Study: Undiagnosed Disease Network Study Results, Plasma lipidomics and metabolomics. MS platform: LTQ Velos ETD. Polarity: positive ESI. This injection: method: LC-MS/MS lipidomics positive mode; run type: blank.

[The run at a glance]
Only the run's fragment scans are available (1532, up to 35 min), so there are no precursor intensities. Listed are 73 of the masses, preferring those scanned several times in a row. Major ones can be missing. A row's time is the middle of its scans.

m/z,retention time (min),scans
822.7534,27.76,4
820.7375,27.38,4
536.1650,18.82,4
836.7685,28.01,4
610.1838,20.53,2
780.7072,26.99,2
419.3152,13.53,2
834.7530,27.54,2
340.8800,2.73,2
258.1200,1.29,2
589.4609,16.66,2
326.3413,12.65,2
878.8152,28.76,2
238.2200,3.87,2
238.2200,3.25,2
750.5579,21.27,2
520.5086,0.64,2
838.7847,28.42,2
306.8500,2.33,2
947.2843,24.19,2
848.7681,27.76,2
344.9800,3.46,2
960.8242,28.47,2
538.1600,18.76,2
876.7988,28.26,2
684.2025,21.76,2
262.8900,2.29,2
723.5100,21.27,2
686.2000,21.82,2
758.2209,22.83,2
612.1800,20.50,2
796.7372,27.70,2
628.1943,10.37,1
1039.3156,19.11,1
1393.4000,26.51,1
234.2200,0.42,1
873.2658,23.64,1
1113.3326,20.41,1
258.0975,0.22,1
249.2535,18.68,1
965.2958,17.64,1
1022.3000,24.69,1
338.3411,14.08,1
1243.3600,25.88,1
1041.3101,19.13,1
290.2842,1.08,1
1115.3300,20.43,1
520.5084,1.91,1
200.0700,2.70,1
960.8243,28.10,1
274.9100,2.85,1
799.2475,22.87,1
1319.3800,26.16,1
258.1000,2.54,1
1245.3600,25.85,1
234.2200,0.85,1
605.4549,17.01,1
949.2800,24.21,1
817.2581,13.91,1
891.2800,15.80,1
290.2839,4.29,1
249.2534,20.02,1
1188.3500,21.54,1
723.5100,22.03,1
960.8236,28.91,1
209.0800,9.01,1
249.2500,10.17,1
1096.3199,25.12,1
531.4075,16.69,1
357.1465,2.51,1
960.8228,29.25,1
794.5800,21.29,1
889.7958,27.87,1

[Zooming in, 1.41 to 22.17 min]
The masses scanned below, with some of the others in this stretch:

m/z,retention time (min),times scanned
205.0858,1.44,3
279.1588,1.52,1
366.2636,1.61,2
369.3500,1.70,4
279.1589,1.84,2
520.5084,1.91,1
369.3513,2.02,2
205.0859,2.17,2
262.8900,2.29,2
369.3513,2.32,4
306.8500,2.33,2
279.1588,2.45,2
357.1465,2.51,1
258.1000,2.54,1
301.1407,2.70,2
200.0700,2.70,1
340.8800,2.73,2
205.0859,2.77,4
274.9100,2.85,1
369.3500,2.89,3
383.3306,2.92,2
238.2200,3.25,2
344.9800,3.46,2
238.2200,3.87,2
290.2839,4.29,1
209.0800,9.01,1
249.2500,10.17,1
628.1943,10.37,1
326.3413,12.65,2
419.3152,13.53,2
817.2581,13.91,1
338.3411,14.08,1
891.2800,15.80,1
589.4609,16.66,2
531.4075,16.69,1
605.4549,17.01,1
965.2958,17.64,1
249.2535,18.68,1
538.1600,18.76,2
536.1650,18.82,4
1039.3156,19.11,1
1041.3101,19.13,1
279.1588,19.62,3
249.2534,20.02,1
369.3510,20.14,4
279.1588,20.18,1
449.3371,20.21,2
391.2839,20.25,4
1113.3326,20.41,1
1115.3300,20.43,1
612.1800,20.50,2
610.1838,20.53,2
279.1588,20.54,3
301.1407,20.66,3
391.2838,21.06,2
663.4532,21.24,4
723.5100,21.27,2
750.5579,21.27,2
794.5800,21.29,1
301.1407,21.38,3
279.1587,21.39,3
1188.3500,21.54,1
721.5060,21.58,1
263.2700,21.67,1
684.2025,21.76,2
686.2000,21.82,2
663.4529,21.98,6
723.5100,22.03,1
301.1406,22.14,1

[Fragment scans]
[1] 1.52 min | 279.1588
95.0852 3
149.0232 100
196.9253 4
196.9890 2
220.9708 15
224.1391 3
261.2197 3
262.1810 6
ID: Likely formula C16H22O4 ([M+H]+, ion C16H23O4+). Confidence 0.96. Likely class: Benzene and substituted derivatives.
Peak assignments: 149.0232 C8H5O3+ loss of C8H18O

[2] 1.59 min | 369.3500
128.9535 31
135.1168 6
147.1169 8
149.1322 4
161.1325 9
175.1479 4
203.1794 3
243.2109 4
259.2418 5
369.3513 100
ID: [M+H-H2O]+ of C27H46O; best candidate, uncertain: Cholesterol, CC(C)CCCC(C)C1CCC2C3CC=C4CC(O)CCC4(C)C3CCC12C. Confidence 0.58. Likely class: Steroids and steroid derivatives.
Peak assignments: 135.1168 C10H15+; 147.1169 C11H15+; 149.1322 C11H17+; 161.1325 C12H17+; 175.1479 C13H19+ loss of C14H26; 203.1794 C15H23+ loss of C12H22; 243.2109 C18H27+ loss of C9H18; 259.2418 C19H31+ loss of C8H14; 369.3513 C27H45+ precursor
Ranked candidates for C27H46O [M+H-H2O]+: Cholesterol, CC(C)CCCC(C)C1CCC2C3CC=C4CC(O)CCC4(C)C3CCC12C: 0.58; none of these: 0.42

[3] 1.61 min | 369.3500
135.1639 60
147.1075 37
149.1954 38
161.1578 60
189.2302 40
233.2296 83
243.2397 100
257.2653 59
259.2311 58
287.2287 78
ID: Composition C27H45+; not identified further. This scan alone may not settle the call. Much of the strong signal is not assigned to this ion.

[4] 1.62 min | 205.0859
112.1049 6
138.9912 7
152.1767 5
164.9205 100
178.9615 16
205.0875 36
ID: Likely inorganic or metal-containing ion. This scan alone may not settle the call. Confidence 0.78.

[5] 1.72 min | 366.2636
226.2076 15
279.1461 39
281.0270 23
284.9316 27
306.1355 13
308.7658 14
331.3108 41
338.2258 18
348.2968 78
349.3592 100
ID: Ion formula probably C21H36NO4+. This scan alone may not settle the call. Much of the strong signal is not assigned to this ion.

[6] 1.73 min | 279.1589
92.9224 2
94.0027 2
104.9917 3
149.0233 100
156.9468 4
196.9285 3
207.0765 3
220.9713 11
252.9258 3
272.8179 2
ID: Likely formula C16H22O4 ([M+H]+, ion C16H23O4+). Confidence 0.96.
Peak assignments: 149.0233 C8H5O3+ loss of C8H18O

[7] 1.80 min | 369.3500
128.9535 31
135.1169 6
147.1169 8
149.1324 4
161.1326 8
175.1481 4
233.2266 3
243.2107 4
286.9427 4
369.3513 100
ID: [M+H-H2O]+ of C27H46O; best candidate, uncertain: Cholesterol, CC(C)CCCC(C)C1CCC2C3CC=C4CC(O)CCC4(C)C3CCC12C. Confidence 0.58. Likely class: Steroids and steroid derivatives.
Peak assignments: 135.1169 C10H15+; 147.1169 C11H15+; 149.1324 C11H17+; 161.1326 C12H17+; 175.1481 C13H19+ loss of C14H26; 233.2266 C17H29+ loss of C10H16; 243.2107 C18H27+ loss of C9H18; 369.3513 C27H45+ precursor
Ranked candidates for C27H46O [M+H-H2O]+: Cholesterol, CC(C)CCCC(C)C1CCC2C3CC=C4CC(O)CCC4(C)C3CCC12C: 0.58; none of these: 0.42

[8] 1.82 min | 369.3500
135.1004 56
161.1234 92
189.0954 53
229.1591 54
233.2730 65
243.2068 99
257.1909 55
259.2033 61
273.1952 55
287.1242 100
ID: Composition C27H45+; not identified further. This scan alone may not settle the call. Much of the strong signal is not assigned to this ion.

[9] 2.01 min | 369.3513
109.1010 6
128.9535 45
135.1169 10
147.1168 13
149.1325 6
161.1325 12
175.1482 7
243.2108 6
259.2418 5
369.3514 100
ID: [M+H-H2O]+ of C27H46O; best candidate, uncertain: Cholesterol, CC(C)CCCC(C)C1CCC2C3CC=C4CC(O)CCC4(C)C3CCC12C. Confidence 0.59. Likely class: Steroids and steroid derivatives.
Peak assignments: 109.1010 C8H13+; 135.1169 C10H15+; 147.1168 C11H15+; 149.1325 C11H17+; 161.1325 C12H17+; 175.1482 C13H19+ loss of C14H26; 243.2108 C18H27+ loss of C9H18; 259.2418 C19H31+ loss of C8H14; 369.3514 C27H45+ precursor
Ranked candidates for C27H46O [M+H-H2O]+: Cholesterol, CC(C)CCCC(C)C1CCC2C3CC=C4CC(O)CCC4(C)C3CCC12C: 0.59; none of these: 0.41

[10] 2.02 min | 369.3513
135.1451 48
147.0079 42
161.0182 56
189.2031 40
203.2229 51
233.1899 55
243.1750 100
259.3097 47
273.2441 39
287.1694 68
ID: Composition C27H45+; not identified further. This scan alone may not settle the call. Much of the strong signal is not assigned to this ion.

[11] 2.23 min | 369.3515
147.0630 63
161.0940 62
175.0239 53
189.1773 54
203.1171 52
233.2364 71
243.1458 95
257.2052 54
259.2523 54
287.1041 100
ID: Composition C27H45+; not identified further. This scan alone may not settle the call. Much of the strong signal is not assigned to this ion.

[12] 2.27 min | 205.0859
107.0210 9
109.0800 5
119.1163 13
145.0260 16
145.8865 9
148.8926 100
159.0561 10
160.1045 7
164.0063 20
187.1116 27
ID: Ion formula probably C12H13O3+. This scan alone may not settle the call. Much of the strong signal is not assigned to this ion.

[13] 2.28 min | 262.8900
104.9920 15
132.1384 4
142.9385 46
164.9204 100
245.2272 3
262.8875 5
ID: Likely inorganic or metal-containing ion. Confidence 0.80.

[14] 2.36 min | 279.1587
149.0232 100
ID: Likely formula C16H22O4 ([M+H]+, ion C16H23O4+). Confidence 0.86. Likely class: Benzene and substituted derivatives.
Peak assignments: 149.0232 C8H5O3+ loss of C8H18O
Ranked candidates for C16H22O4 [M+H]+: Dibutyl phthalate, CCCCOC(=O)c1ccccc1C(=O)OCCCC: 0.35; Diisobutyl phthalate, CC(C)COC(=O)c1ccccc1C(=O)OCC(C)C: 0.08; Octyl hydrogen phthalate, CCCCCCCCOC(=O)c1ccccc1C(=O)O: 0.06; none of these: 0.51

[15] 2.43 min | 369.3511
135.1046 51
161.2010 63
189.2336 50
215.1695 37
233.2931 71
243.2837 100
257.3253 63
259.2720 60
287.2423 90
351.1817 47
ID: Composition C27H45+; not identified further. This scan alone may not settle the call. Much of the strong signal is not assigned to this ion.

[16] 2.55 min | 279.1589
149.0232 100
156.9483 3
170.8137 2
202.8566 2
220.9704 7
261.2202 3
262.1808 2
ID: Likely formula C16H22O4 ([M+H]+, ion C16H23O4+). Confidence 0.89. Likely class: Benzene and substituted derivatives. This scan alone may not settle the call.
Peak assignments: 149.0232 C8H5O3+ loss of C8H18O
Ranked candidates for C16H22O4 [M+H]+: Dibutyl phthalate, CCCCOC(=O)c1ccccc1C(=O)OCCCC: 0.27; Diisobutyl phthalate, CC(C)COC(=O)c1ccccc1C(=O)OCC(C)C: 0.07; Octyl hydrogen phthalate, CCCCCCCCOC(=O)c1ccccc1C(=O)O: 0.05; MEHP, CCCCC(CC)COC(=O)c1ccccc1C(=O)O: 0.05; none of these: 0.56

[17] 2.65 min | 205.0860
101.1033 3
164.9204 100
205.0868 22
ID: Likely inorganic or metal-containing ion. This scan alone may not settle the call. Confidence 0.78.

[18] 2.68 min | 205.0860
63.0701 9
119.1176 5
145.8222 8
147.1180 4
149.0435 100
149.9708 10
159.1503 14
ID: Likely inorganic or metal-containing ion. This scan alone may not settle the call. Confidence 0.78.

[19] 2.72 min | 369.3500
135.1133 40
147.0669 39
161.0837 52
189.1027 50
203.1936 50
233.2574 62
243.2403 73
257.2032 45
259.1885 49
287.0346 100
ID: Fragments with one fitting formula: 147.0669 C7H7N4+, 135.1133 C5H15N2O2+.

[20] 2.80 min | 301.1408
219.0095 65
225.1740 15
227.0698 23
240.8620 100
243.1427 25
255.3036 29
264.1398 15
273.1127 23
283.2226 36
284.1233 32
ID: Ion formula probably C16H22NaO4+. This scan alone may not settle the call. Much of the strong signal is not assigned to this ion.

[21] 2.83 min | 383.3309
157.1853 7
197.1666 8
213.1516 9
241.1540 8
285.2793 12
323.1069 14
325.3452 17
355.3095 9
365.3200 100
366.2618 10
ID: Neutral losses: H2O to 365.3200. Candidate ion formulas, none certain: C27H43O+, score 0.25.

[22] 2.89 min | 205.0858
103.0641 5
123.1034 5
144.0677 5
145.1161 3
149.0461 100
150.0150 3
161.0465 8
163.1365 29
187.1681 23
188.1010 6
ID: Ion formula probably C12H13O3+. This scan alone may not settle the call. Much of the strong signal is not assigned to this ion.

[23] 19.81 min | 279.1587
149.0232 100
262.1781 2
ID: Likely formula C16H22O4 ([M+H]+, ion C16H23O4+). Confidence 0.78. Likely class: Benzene and substituted derivatives.
Peak assignments: 149.0232 C8H5O3+ loss of C8H18O
Ranked candidates for C16H22O4 [M+H]+: Dibutyl phthalate, CCCCOC(=O)c1ccccc1C(=O)OCCCC: 0.30; Diisobutyl phthalate, CC(C)COC(=O)c1ccccc1C(=O)OCC(C)C: 0.07; Octyl hydrogen phthalate, CCCCCCCCOC(=O)c1ccccc1C(=O)O: 0.07; none of these: 0.56

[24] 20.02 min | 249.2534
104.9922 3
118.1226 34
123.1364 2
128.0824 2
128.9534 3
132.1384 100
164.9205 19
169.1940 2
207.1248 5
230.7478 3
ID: Fragments with one fitting formula: 132.1384 C7H18NO+, 118.1226 C6H16NO+.

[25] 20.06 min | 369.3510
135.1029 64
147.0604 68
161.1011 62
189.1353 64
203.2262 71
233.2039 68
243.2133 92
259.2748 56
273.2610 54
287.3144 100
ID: Composition C27H45+; not identified further. This scan alone may not settle the call. Much of the strong signal is not assigned to this ion.

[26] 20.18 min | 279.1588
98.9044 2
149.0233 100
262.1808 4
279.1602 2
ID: Likely formula C16H22O4 ([M+H]+, ion C16H23O4+). Confidence 0.88. Likely class: Benzene and substituted derivatives.
Peak assignments: 149.0233 C8H5O3+ loss of C8H18O; 279.1602 C16H23O4+ precursor
Ranked candidates for C16H22O4 [M+H]+: Diisobutyl phthalate, CC(C)COC(=O)c1ccccc1C(=O)OCC(C)C: 0.17; Dibutyl phthalate, CCCCOC(=O)c1ccccc1C(=O)OCCCC: 0.09; Octyl hydrogen phthalate, CCCCCCCCOC(=O)c1ccccc1C(=O)O: 0.08; 2-Methyl butyl propyl phthalate, CCCOC(=O)c1ccccc1C(=O)OCC(C)CC: 0.03; none of these: 0.63

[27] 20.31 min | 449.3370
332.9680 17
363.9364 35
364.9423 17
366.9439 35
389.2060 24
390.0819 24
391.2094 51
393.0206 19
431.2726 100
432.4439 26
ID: Ion formula probably C26H45N2O4+. This scan alone may not settle the call. Much of the strong signal is not assigned to this ion.

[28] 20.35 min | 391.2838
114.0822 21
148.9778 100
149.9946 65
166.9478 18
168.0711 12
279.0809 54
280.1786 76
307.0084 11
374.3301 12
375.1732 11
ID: Ion formula probably C24H39O4+. This scan alone may not settle the call. Much of the strong signal is not assigned to this ion.

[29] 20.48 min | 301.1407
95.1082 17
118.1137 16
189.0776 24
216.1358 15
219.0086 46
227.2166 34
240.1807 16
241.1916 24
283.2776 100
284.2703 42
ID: Composition C16H22NaO4+; not identified further. This ion alone may not settle the call. Much of the strong signal is not assigned to this ion.

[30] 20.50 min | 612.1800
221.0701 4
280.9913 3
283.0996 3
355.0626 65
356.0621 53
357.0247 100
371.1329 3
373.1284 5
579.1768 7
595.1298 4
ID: Likely siloxane background ion. This scan alone may not settle the call. Confidence 0.87.

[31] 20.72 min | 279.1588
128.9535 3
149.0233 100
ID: Likely formula C16H22O4 ([M+H]+, ion C16H23O4+). Confidence 0.89. Likely class: Benzene and substituted derivatives. This scan alone may not settle the call.
Peak assignments: 149.0233 C8H5O3+ loss of C8H18O
Ranked candidates for C16H22O4 [M+H]+: Diisobutyl phthalate, CC(C)COC(=O)c1ccccc1C(=O)OCC(C)C: 0.24; Octyl hydrogen phthalate, CCCCCCCCOC(=O)c1ccccc1C(=O)O: 0.06; Dibutyl phthalate, CCCCOC(=O)c1ccccc1C(=O)OCCCC: 0.06; none of these: 0.64

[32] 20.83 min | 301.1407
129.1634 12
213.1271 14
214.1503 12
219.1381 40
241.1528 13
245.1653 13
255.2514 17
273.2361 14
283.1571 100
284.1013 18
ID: Ion formula probably C16H22NaO4+. Much of the strong signal is not assigned to this ion.

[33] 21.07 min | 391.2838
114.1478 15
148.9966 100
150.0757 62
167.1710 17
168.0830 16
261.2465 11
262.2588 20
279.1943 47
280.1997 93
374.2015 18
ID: Ion formula probably C24H39O4+. Much of the strong signal is not assigned to this ion.

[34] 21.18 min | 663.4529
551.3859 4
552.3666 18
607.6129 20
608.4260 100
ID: Composition C42H64O4P+; not identified further. This scan alone may not settle the call.

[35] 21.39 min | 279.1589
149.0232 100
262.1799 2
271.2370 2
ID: Likely formula C16H22O4 ([M+H]+, ion C16H23O4+). Confidence 0.87. Likely class: Benzene and substituted derivatives.
Peak assignments: 149.0232 C8H5O3+ loss of C8H18O
Ranked candidates for C16H22O4 [M+H]+: Diisobutyl phthalate, CC(C)COC(=O)c1ccccc1C(=O)OCC(C)C: 0.18; Dibutyl phthalate, CCCCOC(=O)c1ccccc1C(=O)OCCCC: 0.10; MEHP, CCCCC(CC)COC(=O)c1ccccc1C(=O)O: 0.07; Octyl hydrogen phthalate, CCCCCCCCOC(=O)c1ccccc1C(=O)O: 0.07; none of these: 0.58

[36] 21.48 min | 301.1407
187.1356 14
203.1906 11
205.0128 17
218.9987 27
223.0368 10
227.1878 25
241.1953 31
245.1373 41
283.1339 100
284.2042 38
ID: Composition C16H22NaO4+; not identified further. This ion alone may not settle the call. Much of the strong signal is not assigned to this ion.

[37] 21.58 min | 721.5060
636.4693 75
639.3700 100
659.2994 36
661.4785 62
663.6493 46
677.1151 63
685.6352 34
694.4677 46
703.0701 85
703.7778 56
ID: Ion formula probably C38H73O12+. This scan alone may not settle the call.

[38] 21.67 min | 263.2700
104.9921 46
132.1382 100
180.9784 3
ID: Ion formula probably C14H35N2O2+. This scan alone may not settle the call. Confidence 0.63.
Peak assignments: 132.1382 C7H18NO+ loss of C7H17NO

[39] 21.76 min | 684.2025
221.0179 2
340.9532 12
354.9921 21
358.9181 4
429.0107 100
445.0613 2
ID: Likely siloxane background ion. This scan alone may not settle the call. Confidence 0.93.

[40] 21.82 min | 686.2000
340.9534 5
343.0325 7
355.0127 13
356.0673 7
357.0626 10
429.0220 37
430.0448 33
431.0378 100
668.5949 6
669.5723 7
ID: Likely siloxane background ion. This scan alone may not settle the call. Confidence 0.93.

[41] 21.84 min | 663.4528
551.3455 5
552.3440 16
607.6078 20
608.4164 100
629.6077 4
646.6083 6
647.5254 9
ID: Composition C42H64O4P+; not identified further. This scan alone may not settle the call.

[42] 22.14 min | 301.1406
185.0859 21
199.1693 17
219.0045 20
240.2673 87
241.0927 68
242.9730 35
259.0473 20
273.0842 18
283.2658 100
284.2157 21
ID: Composition C16H22NaO4+; not identified further. This ion alone may not settle the call. Much of the strong signal is not assigned to this ion.

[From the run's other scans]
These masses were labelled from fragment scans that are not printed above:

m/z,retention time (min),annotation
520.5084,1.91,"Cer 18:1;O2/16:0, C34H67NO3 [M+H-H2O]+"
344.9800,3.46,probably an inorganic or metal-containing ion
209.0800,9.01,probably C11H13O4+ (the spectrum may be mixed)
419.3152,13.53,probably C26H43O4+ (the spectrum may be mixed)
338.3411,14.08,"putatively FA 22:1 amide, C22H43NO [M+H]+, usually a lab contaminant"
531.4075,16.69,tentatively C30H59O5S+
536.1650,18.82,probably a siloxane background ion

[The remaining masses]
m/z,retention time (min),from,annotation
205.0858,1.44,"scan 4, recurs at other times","probably an inorganic or metal-containing ion (perhaps background, or a peak's tail)"
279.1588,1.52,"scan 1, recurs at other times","probably C16H22O4 [M+H]+ (perhaps background, or a peak's tail)"
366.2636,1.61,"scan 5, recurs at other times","tentatively C21H36NO4+ (the spectrum may be mixed) (perhaps background, or a peak's tail)"
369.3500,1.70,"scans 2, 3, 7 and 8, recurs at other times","tentatively Cholesterol, C27H46O [M+H-H2O]+ (perhaps background, or a peak's tail)"
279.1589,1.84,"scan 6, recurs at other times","probably C16H22O4 [M+H]+ (perhaps background, or a peak's tail)"
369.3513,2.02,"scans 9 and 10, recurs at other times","tentatively Cholesterol, C27H46O [M+H-H2O]+ (perhaps background, or a peak's tail)"
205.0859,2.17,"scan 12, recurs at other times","tentatively C12H13O3+ (the spectrum may be mixed) (perhaps background, or a peak's tail)"
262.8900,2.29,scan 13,probably an inorganic or metal-containing ion
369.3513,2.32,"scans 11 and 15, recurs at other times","probably C27H45+ (the spectrum may be mixed) (perhaps background, or a peak's tail)"
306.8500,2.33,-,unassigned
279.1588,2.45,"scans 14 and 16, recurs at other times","probably C16H22O4 [M+H]+ (perhaps background, or a peak's tail)"
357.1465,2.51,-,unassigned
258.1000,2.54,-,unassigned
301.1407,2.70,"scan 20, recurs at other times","tentatively C16H22NaO4+ (the spectrum may be mixed) (perhaps background, or a peak's tail)"
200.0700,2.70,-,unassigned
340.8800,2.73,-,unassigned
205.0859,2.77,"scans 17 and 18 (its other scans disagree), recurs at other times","probably an inorganic or metal-containing ion (perhaps background, or a peak's tail)"
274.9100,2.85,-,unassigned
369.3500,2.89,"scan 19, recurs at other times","unassigned (perhaps background, or a peak's tail)"
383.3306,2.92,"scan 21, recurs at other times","unassigned (perhaps background, or a peak's tail)"
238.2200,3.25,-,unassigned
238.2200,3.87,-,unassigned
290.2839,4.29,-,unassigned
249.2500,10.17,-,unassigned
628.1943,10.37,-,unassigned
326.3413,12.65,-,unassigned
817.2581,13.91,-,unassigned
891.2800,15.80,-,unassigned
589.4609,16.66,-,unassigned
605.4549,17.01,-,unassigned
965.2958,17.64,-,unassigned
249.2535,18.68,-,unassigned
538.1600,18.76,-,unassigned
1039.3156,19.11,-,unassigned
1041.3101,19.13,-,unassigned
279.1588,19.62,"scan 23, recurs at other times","probably C16H22O4 [M+H]+ (perhaps background, or a peak's tail)"
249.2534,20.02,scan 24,unassigned
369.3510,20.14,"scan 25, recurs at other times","probably C27H45+ (the spectrum may be mixed) (perhaps background, or a peak's tail)"
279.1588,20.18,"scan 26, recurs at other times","probably C16H22O4 [M+H]+ (perhaps background, or a peak's tail)"
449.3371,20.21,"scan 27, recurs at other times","tentatively C26H45N2O4+ (the spectrum may be mixed) (perhaps background, or a peak's tail)"
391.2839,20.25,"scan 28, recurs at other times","tentatively C24H39O4+ (the spectrum may be mixed) (perhaps background, or a peak's tail)"
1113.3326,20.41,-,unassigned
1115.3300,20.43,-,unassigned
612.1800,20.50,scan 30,probably a siloxane background ion
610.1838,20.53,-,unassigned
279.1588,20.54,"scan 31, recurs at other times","probably C16H22O4 [M+H]+ (perhaps background, or a peak's tail)"
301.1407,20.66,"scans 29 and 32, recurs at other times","probably C16H22NaO4+ (the spectrum may be mixed) (perhaps background, or a peak's tail)"
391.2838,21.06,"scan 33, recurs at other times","tentatively C24H39O4+ (the spectrum may be mixed) (perhaps background, or a peak's tail)"
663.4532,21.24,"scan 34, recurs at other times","probably C42H64O4P+ (perhaps background, or a peak's tail)"
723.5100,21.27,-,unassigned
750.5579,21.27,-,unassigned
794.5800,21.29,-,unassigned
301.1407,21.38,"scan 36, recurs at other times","probably C16H22NaO4+ (the spectrum may be mixed) (perhaps background, or a peak's tail)"
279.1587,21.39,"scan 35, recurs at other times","probably C16H22O4 [M+H]+ (perhaps background, or a peak's tail)"
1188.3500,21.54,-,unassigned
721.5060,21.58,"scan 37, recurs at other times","tentatively C38H73O12+ (perhaps background, or a peak's tail)"
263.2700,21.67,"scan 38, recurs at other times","tentatively C14H35N2O2+ (perhaps background, or a peak's tail)"
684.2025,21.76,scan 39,probably a siloxane background ion
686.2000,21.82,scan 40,probably a siloxane background ion
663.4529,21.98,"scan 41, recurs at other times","probably C42H64O4P+ (perhaps background, or a peak's tail)"
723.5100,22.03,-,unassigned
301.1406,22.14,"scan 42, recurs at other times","probably C16H22NaO4+ (the spectrum may be mixed) (perhaps background, or a peak's tail)"